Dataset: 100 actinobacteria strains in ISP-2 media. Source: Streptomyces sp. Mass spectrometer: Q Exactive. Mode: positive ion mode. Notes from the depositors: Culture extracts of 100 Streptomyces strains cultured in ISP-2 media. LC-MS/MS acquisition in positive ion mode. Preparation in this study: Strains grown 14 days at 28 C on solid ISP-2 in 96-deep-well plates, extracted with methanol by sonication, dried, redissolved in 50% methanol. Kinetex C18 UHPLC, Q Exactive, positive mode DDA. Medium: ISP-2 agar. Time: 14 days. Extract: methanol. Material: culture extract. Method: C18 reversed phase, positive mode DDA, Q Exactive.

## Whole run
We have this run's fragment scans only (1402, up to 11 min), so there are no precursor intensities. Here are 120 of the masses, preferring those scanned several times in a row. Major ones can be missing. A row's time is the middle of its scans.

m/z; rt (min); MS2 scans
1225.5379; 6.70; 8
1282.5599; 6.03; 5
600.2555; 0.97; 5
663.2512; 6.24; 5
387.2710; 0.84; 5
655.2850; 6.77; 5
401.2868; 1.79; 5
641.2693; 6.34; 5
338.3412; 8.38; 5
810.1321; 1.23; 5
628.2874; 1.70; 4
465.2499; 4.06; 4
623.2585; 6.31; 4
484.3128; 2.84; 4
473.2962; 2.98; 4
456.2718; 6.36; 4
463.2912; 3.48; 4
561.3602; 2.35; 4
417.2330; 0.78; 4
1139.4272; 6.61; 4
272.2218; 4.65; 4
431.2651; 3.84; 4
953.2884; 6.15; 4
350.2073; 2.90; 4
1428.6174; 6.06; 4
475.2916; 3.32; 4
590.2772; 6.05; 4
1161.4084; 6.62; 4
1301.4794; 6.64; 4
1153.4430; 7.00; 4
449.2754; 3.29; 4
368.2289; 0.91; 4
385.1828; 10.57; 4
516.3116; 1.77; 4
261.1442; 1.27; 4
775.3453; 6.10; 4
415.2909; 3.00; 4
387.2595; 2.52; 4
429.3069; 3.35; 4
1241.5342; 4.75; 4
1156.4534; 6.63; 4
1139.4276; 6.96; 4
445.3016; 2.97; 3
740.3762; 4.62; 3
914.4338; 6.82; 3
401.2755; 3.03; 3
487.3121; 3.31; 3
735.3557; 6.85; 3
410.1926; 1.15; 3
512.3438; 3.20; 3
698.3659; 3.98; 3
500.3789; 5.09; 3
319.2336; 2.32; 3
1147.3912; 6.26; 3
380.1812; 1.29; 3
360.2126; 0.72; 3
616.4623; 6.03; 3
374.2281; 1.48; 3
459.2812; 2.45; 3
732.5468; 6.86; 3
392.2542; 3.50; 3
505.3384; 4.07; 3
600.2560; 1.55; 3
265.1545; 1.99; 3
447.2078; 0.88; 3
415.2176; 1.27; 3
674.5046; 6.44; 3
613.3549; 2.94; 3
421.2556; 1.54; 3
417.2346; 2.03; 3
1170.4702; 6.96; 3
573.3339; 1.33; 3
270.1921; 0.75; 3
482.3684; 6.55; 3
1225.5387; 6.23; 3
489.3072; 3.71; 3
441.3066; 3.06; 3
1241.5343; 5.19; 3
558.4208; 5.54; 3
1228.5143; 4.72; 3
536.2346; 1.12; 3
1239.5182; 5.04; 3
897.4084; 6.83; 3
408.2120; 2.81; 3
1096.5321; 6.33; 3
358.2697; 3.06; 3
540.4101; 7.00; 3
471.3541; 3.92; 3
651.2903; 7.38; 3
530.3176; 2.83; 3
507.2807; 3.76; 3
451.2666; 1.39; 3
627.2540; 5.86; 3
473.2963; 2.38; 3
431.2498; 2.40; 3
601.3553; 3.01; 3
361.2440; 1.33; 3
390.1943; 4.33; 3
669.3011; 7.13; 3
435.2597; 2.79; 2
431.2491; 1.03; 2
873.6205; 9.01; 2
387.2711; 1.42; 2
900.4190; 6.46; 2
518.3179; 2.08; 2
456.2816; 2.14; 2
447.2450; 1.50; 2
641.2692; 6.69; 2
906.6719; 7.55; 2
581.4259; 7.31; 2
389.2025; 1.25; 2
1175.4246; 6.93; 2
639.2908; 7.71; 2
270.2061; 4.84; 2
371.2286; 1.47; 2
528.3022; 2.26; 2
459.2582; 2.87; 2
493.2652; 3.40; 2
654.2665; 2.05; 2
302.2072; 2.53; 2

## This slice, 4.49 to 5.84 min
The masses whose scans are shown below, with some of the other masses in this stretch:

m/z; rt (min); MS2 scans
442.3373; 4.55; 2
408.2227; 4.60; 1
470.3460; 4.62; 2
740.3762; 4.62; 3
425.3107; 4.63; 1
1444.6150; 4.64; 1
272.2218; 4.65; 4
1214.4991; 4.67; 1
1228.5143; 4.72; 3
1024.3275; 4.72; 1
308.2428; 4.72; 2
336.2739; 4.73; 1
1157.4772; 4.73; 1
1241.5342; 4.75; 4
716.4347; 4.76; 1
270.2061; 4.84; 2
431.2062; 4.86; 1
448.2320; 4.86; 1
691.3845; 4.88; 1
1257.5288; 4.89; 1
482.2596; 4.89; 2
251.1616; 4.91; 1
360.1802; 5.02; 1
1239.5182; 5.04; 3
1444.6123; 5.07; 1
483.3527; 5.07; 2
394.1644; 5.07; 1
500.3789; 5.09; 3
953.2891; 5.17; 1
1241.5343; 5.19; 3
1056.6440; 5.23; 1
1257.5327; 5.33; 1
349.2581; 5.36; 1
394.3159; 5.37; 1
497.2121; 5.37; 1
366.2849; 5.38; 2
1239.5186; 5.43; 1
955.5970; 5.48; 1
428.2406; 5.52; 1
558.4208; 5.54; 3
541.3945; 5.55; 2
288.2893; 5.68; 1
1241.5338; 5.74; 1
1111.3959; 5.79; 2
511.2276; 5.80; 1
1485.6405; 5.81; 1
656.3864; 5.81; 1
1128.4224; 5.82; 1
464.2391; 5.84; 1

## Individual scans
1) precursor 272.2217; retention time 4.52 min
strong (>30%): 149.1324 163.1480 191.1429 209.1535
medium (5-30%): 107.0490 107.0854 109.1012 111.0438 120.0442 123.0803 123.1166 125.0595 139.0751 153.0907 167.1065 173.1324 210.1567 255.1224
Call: C15H30NO3+; most likely C15H26O3 as [M+NH4]+. No structure assigned.
Annotated peaks:
- 107.0490 = C7H7O+
- 107.0854 = C8H11+
- 109.1012 = C8H13+
- 111.0438 = C6H7O2+
- 123.0803 = C8H11O+
- 123.1166 = C9H15+
- 125.0595 = C7H9O2+
- 139.0751 = C8H11O2+
- 149.1324 = C11H17+
- 163.1480 = C12H19+
- 173.1324 = C13H17+
- 191.1429 = C13H19O+
- 209.1535 = C13H21O2+

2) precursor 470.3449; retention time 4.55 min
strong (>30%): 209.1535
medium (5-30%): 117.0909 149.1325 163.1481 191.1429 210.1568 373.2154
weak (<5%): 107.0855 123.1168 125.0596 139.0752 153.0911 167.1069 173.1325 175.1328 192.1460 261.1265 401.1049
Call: C26H48NO6+; most likely C26H44O6 as [M+NH4]+. No structure assigned.
Annotated peaks:
- 117.0909 = C6H13O2+
- 149.1325 = C11H17+
- 163.1481 = C12H19+
- 191.1429 = C13H19O+
- 209.1535 = C13H21O2+

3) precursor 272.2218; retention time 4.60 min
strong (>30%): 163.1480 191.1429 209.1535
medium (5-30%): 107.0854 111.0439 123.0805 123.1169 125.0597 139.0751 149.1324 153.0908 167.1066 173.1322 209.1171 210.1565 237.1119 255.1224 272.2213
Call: C15H30NO3+; most likely C15H26O3 as [M+NH4]+. No structure assigned.
Annotated peaks:
- 107.0854 = C8H11+
- 111.0439 = C6H7O2+
- 123.0805 = C8H11O+
- 123.1169 = C9H15+
- 125.0597 = C7H9O2+
- 139.0751 = C8H11O2+
- 149.1324 = C11H17+
- 163.1480 = C12H19+
- 173.1322 = C13H17+
- 191.1429 = C13H19O+
- 209.1535 = C13H21O2+
- 272.2213 = C15H30NO3+ precursor

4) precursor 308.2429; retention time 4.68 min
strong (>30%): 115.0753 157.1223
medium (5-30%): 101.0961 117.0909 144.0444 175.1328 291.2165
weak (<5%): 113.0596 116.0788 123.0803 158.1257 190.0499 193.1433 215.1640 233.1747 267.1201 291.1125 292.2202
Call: C15H34NO5+; most likely C15H30O5 as [M+NH4]+. No structure assigned.
Annotated peaks:
- 101.0961 = C6H13O+
- 115.0753 = C6H11O2+
- 117.0909 = C6H13O2+
- 157.1223 = C9H17O2+
- 175.1328 = C9H19O3+
- 291.2165 = C15H31O5+

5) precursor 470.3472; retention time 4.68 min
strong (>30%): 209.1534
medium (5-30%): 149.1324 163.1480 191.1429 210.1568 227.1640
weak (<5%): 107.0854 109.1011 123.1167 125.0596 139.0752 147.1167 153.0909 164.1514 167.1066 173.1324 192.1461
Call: C26H48NO6+; most likely C26H44O6 as [M+NH4]+. No structure assigned.
Annotated peaks:
- 149.1324 = C11H17+
- 163.1480 = C12H19+
- 191.1429 = C13H19O+
- 209.1534 = C13H21O2+
- 227.1640 = C13H23O3+

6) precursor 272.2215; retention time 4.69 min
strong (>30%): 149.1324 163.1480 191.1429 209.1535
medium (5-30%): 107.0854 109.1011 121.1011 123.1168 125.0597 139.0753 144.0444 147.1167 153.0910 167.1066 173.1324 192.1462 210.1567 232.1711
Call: Level 3: related to the [M+NH4]+ ion of 2-(6-hydroxy-6-methyloctyl)-2H-furan-5-one, CCC(C)(O)CCCCCC1C=CC(=O)O1, with +C2H4 (+28.0313 Da). 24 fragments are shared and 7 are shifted. Likely C15H26O3, observed as [M+NH4]+. The scaffold is a hypothesis.
Annotated peaks:
- 107.0854 = C8H11+
- 109.1011 = C8H13+
- 121.1011 = C9H13+
- 123.1168 = C9H15+
- 125.0597 = C7H9O2+
- 139.0753 = C8H11O2+
- 147.1167 = C11H15+
- 149.1324 = C11H17+
- 163.1480 = C12H19+
- 173.1324 = C13H17+
- 191.1429 = C13H19O+
- 209.1535 = C13H21O2+

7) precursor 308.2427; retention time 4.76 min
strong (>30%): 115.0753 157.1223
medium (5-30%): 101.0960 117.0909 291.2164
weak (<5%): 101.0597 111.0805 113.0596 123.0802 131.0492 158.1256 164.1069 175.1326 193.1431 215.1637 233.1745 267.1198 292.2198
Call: C15H34NO5+; most likely C15H30O5 as [M+NH4]+. No structure assigned.
Annotated peaks:
- 101.0960 = C6H13O+
- 115.0753 = C6H11O2+
- 117.0909 = C6H13O2+
- 157.1223 = C9H17O2+
- 291.2164 = C15H31O5+

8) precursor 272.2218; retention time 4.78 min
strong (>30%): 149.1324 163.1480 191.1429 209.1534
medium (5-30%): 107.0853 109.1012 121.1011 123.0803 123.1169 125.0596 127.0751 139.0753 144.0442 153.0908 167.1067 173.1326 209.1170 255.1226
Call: Ion formula C15H30NO3+; adduct and structure open.
Annotated peaks:
- 107.0853 = C8H11+
- 109.1012 = C8H13+
- 121.1011 = C9H13+
- 123.0803 = C8H11O+
- 123.1169 = C9H15+
- 125.0596 = C7H9O2+
- 127.0751 = C7H11O2+
- 139.0753 = C8H11O2+
- 149.1324 = C11H17+
- 163.1480 = C12H19+
- 173.1326 = C13H17+
- 191.1429 = C13H19O+
- 209.1534 = C13H21O2+

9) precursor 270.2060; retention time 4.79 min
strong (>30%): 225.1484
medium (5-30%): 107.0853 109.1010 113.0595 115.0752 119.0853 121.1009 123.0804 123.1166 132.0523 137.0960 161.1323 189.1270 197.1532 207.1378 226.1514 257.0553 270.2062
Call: Ion formula C15H28NO3+; adduct and structure open.
Annotated peaks:
- 107.0853 = C8H11+
- 109.1010 = C8H13+
- 113.0595 = C6H9O2+
- 115.0752 = C6H11O2+
- 119.0853 = C9H11+
- 121.1009 = C9H13+
- 123.0804 = C8H11O+
- 123.1166 = C9H15+
- 137.0960 = C9H13O+
- 161.1323 = C12H17+
- 189.1270 = C13H17O+
- 197.1532 = C12H21O2+
- 207.1378 = C13H19O2+
- 225.1484 = C13H21O3+
- 270.2062 = C15H28NO3+ precursor

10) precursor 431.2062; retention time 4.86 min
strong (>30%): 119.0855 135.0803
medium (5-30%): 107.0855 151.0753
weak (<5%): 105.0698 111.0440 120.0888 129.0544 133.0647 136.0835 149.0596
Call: Ion formula C24H31O7+; adduct and structure open.
Annotated peaks:
- 107.0855 = C8H11+
- 119.0855 = C9H11+
- 133.0647 = C9H9O+
- 135.0803 = C9H11O+
- 151.0753 = C9H11O2+

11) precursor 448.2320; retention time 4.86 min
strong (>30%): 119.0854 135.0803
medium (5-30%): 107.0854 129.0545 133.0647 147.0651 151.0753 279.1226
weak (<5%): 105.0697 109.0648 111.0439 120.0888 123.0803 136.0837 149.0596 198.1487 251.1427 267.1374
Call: C24H34NO7+; most likely C24H30O7 as [M+NH4]+. No structure assigned.
Annotated peaks:
- 107.0854 = C8H11+
- 111.0439 = C6H7O2+
- 119.0854 = C9H11+
- 129.0545 = C6H9O3+
- 133.0647 = C9H9O+
- 135.0803 = C9H11O+
- 147.0651 = C6H11O4+
- 151.0753 = C9H11O2+
- 279.1226 = C15H19O5+

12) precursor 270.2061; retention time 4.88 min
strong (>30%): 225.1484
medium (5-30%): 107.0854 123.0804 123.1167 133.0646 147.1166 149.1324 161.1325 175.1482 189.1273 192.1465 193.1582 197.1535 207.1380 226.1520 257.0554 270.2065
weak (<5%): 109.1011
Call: Ion formula C15H28NO3+; adduct and structure open.
Annotated peaks:
- 107.0854 = C8H11+
- 109.1011 = C8H13+
- 123.0804 = C8H11O+
- 123.1167 = C9H15+
- 133.0646 = C9H9O+
- 147.1166 = C11H15+
- 149.1324 = C11H17+
- 161.1325 = C12H17+
- 175.1482 = C13H19+
- 189.1273 = C13H17O+
- 193.1582 = C13H21O+
- 197.1535 = C12H21O2+
- 207.1380 = C13H19O2+
- 225.1484 = C13H21O3+
- 270.2065 = C15H28NO3+ precursor

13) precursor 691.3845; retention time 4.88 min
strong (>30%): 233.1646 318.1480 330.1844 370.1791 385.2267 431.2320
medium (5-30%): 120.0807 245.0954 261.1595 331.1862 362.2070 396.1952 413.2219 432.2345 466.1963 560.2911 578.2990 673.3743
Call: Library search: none. Ranked ion formulas (unconfirmed): C42H51N4O5+, score 0.31; C33H59N2O11S+, score 0.24. Fragments with one fitting formula: 120.0807 C8H10N+.

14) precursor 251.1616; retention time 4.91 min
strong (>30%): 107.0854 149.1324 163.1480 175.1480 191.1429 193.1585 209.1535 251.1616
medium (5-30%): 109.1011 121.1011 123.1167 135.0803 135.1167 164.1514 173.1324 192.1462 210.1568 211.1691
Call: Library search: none. No formula scored well. Fragments with one fitting formula: 123.1167 C9H15+, 109.1011 C8H13+.

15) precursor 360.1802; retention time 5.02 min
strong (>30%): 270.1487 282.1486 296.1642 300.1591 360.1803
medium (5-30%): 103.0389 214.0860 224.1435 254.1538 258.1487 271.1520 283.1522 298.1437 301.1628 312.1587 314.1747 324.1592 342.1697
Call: C20H26NO5+; most likely C20H25NO5 as [M+H]+. No structure assigned.
Annotated peaks:
- 103.0389 = C4H7O3+
- 214.0860 = C13H12NO2+
- 224.1435 = C16H18N+
- 254.1538 = C17H20NO+
- 258.1487 = C16H20NO2+
- 270.1487 = C17H20NO2+
- 282.1486 = C18H20NO2+
- 296.1642 = C19H22NO2+
- 298.1437 = C18H20NO3+
- 300.1591 = C18H22NO3+
- 312.1587 = C19H22NO3+
- 314.1747 = C19H24NO3+
- 324.1592 = C20H22NO3+
- 342.1697 = C20H24NO4+
- 360.1803 = C20H26NO5+ precursor

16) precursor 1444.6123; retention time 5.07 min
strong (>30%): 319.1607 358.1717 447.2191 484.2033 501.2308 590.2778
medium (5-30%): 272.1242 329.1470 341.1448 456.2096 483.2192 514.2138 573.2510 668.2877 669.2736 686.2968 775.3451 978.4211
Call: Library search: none. No formula scored well.

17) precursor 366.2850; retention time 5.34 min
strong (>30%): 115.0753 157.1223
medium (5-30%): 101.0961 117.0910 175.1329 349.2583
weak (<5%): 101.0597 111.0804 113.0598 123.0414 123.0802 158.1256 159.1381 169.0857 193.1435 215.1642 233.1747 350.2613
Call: C18H40NO6+; most likely C18H36O6 as [M+NH4]+. No structure assigned.
Annotated peaks:
- 101.0961 = C6H13O+
- 115.0753 = C6H11O2+
- 117.0910 = C6H13O2+
- 157.1223 = C9H17O2+
- 175.1329 = C9H19O3+
- 349.2583 = C18H37O6+
Structure candidates for C18H36O6 [M+NH4]+, most likely first:
- 1,5,9,13,17,21-hexaoxacyclotetracosane, C1COCCCOCCCOCCCOCCCOCCCOC1: 0.08
- CC1COC(C)COC(C)COC(C)COC(C)COC(C)CO1: 0.08
- other: 0.84

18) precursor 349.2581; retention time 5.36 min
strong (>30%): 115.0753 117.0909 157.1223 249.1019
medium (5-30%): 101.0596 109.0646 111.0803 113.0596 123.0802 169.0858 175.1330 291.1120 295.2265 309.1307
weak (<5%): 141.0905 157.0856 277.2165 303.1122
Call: Appears at about the same time as scan 17, and the two masses fit one molecule, C18H36O6, as [M+NH4]+ there and [M+H]+ here. So this ion is probably C18H37O6+.
Annotated peaks:
- 101.0596 = C5H9O2+
- 109.0646 = C7H9O+
- 111.0803 = C7H11O+
- 113.0596 = C6H9O2+
- 115.0753 = C6H11O2+
- 117.0909 = C6H13O2+
- 123.0802 = C8H11O+
- 141.0905 = C8H13O2+
- 157.1223 = C9H17O2+
- 169.0858 = C9H13O3+
- 175.1330 = C9H19O3+
- 295.2265 = C18H31O3+

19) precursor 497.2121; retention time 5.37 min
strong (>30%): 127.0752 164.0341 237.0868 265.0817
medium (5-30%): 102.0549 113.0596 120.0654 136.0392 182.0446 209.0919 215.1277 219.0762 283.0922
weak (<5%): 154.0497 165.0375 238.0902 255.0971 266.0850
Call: C23H33N2O10+; most likely C23H32N2O10 as [M+H]+. No structure assigned. Likely class: Benzene and substituted derivatives.
Annotated peaks:
- 102.0549 = C4H8NO2+
- 113.0596 = C6H9O2+
- 120.0654 = C4H10NO3+
- 127.0752 = C7H11O2+
- 136.0392 = C7H6NO2+
- 154.0497 = C7H8NO3+
- 164.0341 = C8H6NO3+
- 182.0446 = C8H8NO4+
- 209.0919 = C10H13N2O3+
- 215.1277 = C11H19O4+
- 219.0762 = C11H11N2O3+
- 237.0868 = C11H13N2O4+
- 265.0817 = C12H13N2O5+
- 283.0922 = C12H15N2O6+

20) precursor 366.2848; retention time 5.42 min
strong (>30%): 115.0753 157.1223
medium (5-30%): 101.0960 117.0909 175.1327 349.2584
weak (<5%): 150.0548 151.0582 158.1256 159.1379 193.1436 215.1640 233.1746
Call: C18H40NO6+; most likely C18H36O6 as [M+NH4]+. No structure assigned.
Annotated peaks:
- 101.0960 = C6H13O+
- 115.0753 = C6H11O2+
- 117.0909 = C6H13O2+
- 157.1223 = C9H17O2+
- 175.1327 = C9H19O3+
- 349.2584 = C18H37O6+
Structure candidates for C18H36O6 [M+NH4]+, most likely first:
- 1,5,9,13,17,21-hexaoxacyclotetracosane, C1COCCCOCCCOCCCOCCCOCCCOC1: 0.08
- CC1COC(C)COC(C)COC(C)COC(C)COC(C)CO1: 0.08
- other: 0.84

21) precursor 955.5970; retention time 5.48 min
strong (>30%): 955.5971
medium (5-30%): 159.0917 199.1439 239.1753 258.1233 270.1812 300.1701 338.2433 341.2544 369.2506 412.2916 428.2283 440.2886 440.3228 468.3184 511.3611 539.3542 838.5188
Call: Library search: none. No formula scored well. Fragments with one fitting formula: 159.0917 C10H11N2+.

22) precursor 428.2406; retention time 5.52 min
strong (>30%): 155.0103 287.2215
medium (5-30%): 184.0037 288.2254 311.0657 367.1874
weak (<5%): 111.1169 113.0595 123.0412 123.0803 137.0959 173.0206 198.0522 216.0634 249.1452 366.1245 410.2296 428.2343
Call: Ion formula C18H39NO8P+; adduct and structure open.
Annotated peaks:
- 123.0803 = C8H11O+
- 155.0103 = C3H8O5P+
- 287.2215 = C16H31O4+
- 367.1874 = C16H32O7P+

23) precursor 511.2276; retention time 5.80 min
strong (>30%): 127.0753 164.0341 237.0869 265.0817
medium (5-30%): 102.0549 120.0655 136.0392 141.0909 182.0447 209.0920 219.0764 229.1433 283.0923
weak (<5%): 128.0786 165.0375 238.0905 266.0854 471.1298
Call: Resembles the [M+H]+ spectrum of 2-ethyl-4-[(z)-2-[(3-formamido-2-hydroxybenzoyl)amino]but-2-enoyl]oxy-3-(2-methylbutanoyloxy)pentanoic acid (CC=C(NC(=O)c1cccc(NC=O)c1O)C(=O)OC(C)C(OC(=O)C(C)CC)C(CC)C(=O)O, m/z 493.2181); the precursor differs by +H2O. (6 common, 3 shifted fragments) Ion formula C24H35N2O10+. Likely change: water added: a hydrated form, or a less dehydrated ion of the same compound. The formula is firmer than the structure.
Annotated peaks:
- 127.0753 = C7H11O2+
- 136.0392 = C7H6NO2+
- 164.0341 = C8H6NO3+
- 182.0447 = C8H8NO4+
- 219.0764 = C11H11N2O3+
- 229.1433 = C12H21O4+
- 237.0869 = C11H13N2O4+
- 265.0817 = C12H13N2O5+
- 283.0923 = C12H15N2O6+

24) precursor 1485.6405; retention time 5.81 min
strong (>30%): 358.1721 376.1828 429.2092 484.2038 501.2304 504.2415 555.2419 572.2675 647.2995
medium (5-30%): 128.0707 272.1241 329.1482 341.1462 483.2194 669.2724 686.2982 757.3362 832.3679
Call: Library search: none. No formula scored well. Fragments with one fitting formula: 128.0707 C6H10NO2+.

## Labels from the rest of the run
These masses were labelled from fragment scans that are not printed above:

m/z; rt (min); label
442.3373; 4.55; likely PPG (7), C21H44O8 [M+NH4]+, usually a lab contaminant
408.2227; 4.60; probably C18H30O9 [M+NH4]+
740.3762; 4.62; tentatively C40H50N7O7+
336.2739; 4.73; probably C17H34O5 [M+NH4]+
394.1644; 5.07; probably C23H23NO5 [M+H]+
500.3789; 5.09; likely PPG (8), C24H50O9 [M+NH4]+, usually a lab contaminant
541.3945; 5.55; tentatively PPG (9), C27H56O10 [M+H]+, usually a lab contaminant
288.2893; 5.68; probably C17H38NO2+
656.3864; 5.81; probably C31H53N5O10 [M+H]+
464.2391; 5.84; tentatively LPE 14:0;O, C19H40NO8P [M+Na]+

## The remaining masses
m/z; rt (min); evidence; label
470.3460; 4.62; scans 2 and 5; probably C26H44O6 [M+NH4]+
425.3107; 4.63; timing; probably [M+H]+ of the molecule that gives 442.3373 (likely PPG (7)), usually a lab contaminant
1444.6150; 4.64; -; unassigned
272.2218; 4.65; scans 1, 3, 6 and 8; probably C15H26O3 [M+NH4]+
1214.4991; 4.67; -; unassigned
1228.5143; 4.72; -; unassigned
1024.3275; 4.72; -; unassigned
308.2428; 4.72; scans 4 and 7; probably C15H30O5 [M+NH4]+
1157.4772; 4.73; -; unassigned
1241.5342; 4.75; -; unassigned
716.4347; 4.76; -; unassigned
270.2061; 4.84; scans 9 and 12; C15H28NO3+
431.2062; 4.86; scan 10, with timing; probably [M+H]+ of the molecule that gives 448.2320 (C24H30O7)
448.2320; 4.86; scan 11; probably C24H30O7 [M+NH4]+
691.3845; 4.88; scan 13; unassigned
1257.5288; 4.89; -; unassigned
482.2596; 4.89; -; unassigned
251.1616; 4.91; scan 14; unassigned
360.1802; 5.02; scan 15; probably C20H25NO5 [M+H]+
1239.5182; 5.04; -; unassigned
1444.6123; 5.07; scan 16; unassigned
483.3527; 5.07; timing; probably [M+H]+ of the molecule that gives 500.3789 (likely PPG (8)), usually a lab contaminant
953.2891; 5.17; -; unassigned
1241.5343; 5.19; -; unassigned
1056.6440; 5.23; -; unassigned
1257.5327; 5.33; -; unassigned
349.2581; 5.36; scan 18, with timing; probably [M+H]+ of the molecule that gives 366.2849 (C18H36O6)
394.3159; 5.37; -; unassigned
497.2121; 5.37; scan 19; probably C23H32N2O10 [M+H]+
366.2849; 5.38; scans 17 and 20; probably C18H36O6 [M+NH4]+
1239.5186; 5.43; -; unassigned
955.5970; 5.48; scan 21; unassigned
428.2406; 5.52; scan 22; C18H39NO8P+
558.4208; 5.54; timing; probably [M+NH4]+ of the molecule that gives 541.3945 (tentatively PPG (9)), usually a lab contaminant
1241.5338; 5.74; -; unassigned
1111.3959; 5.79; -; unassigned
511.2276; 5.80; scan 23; C24H35N2O10+
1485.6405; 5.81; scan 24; unassigned
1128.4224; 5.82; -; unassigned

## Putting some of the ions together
- At 4.55 min, 2 masses probably come from one molecule, likely PPG (7) (C21H44O8), usually a lab contaminant: 442.3373 [M+NH4]+ and 425.3107 [M+H]+.
- At 4.86 min, 2 masses probably come from one molecule, C24H30O7: 448.2320 [M+NH4]+ and 431.2062 [M+H]+.
- At 5.09 min, 2 masses probably come from one molecule, likely PPG (8) (C24H50O9), usually a lab contaminant: 500.3789 [M+NH4]+ and 483.3527 [M+H]+.
- At 5.38 min, 2 masses probably come from one molecule, C18H36O6: 366.2849 [M+NH4]+ and 349.2581 [M+H]+.
- At 5.55 min, 2 masses probably come from one molecule, tentatively PPG (9) (C27H56O10), usually a lab contaminant: 541.3945 [M+H]+ and 558.4208 [M+NH4]+.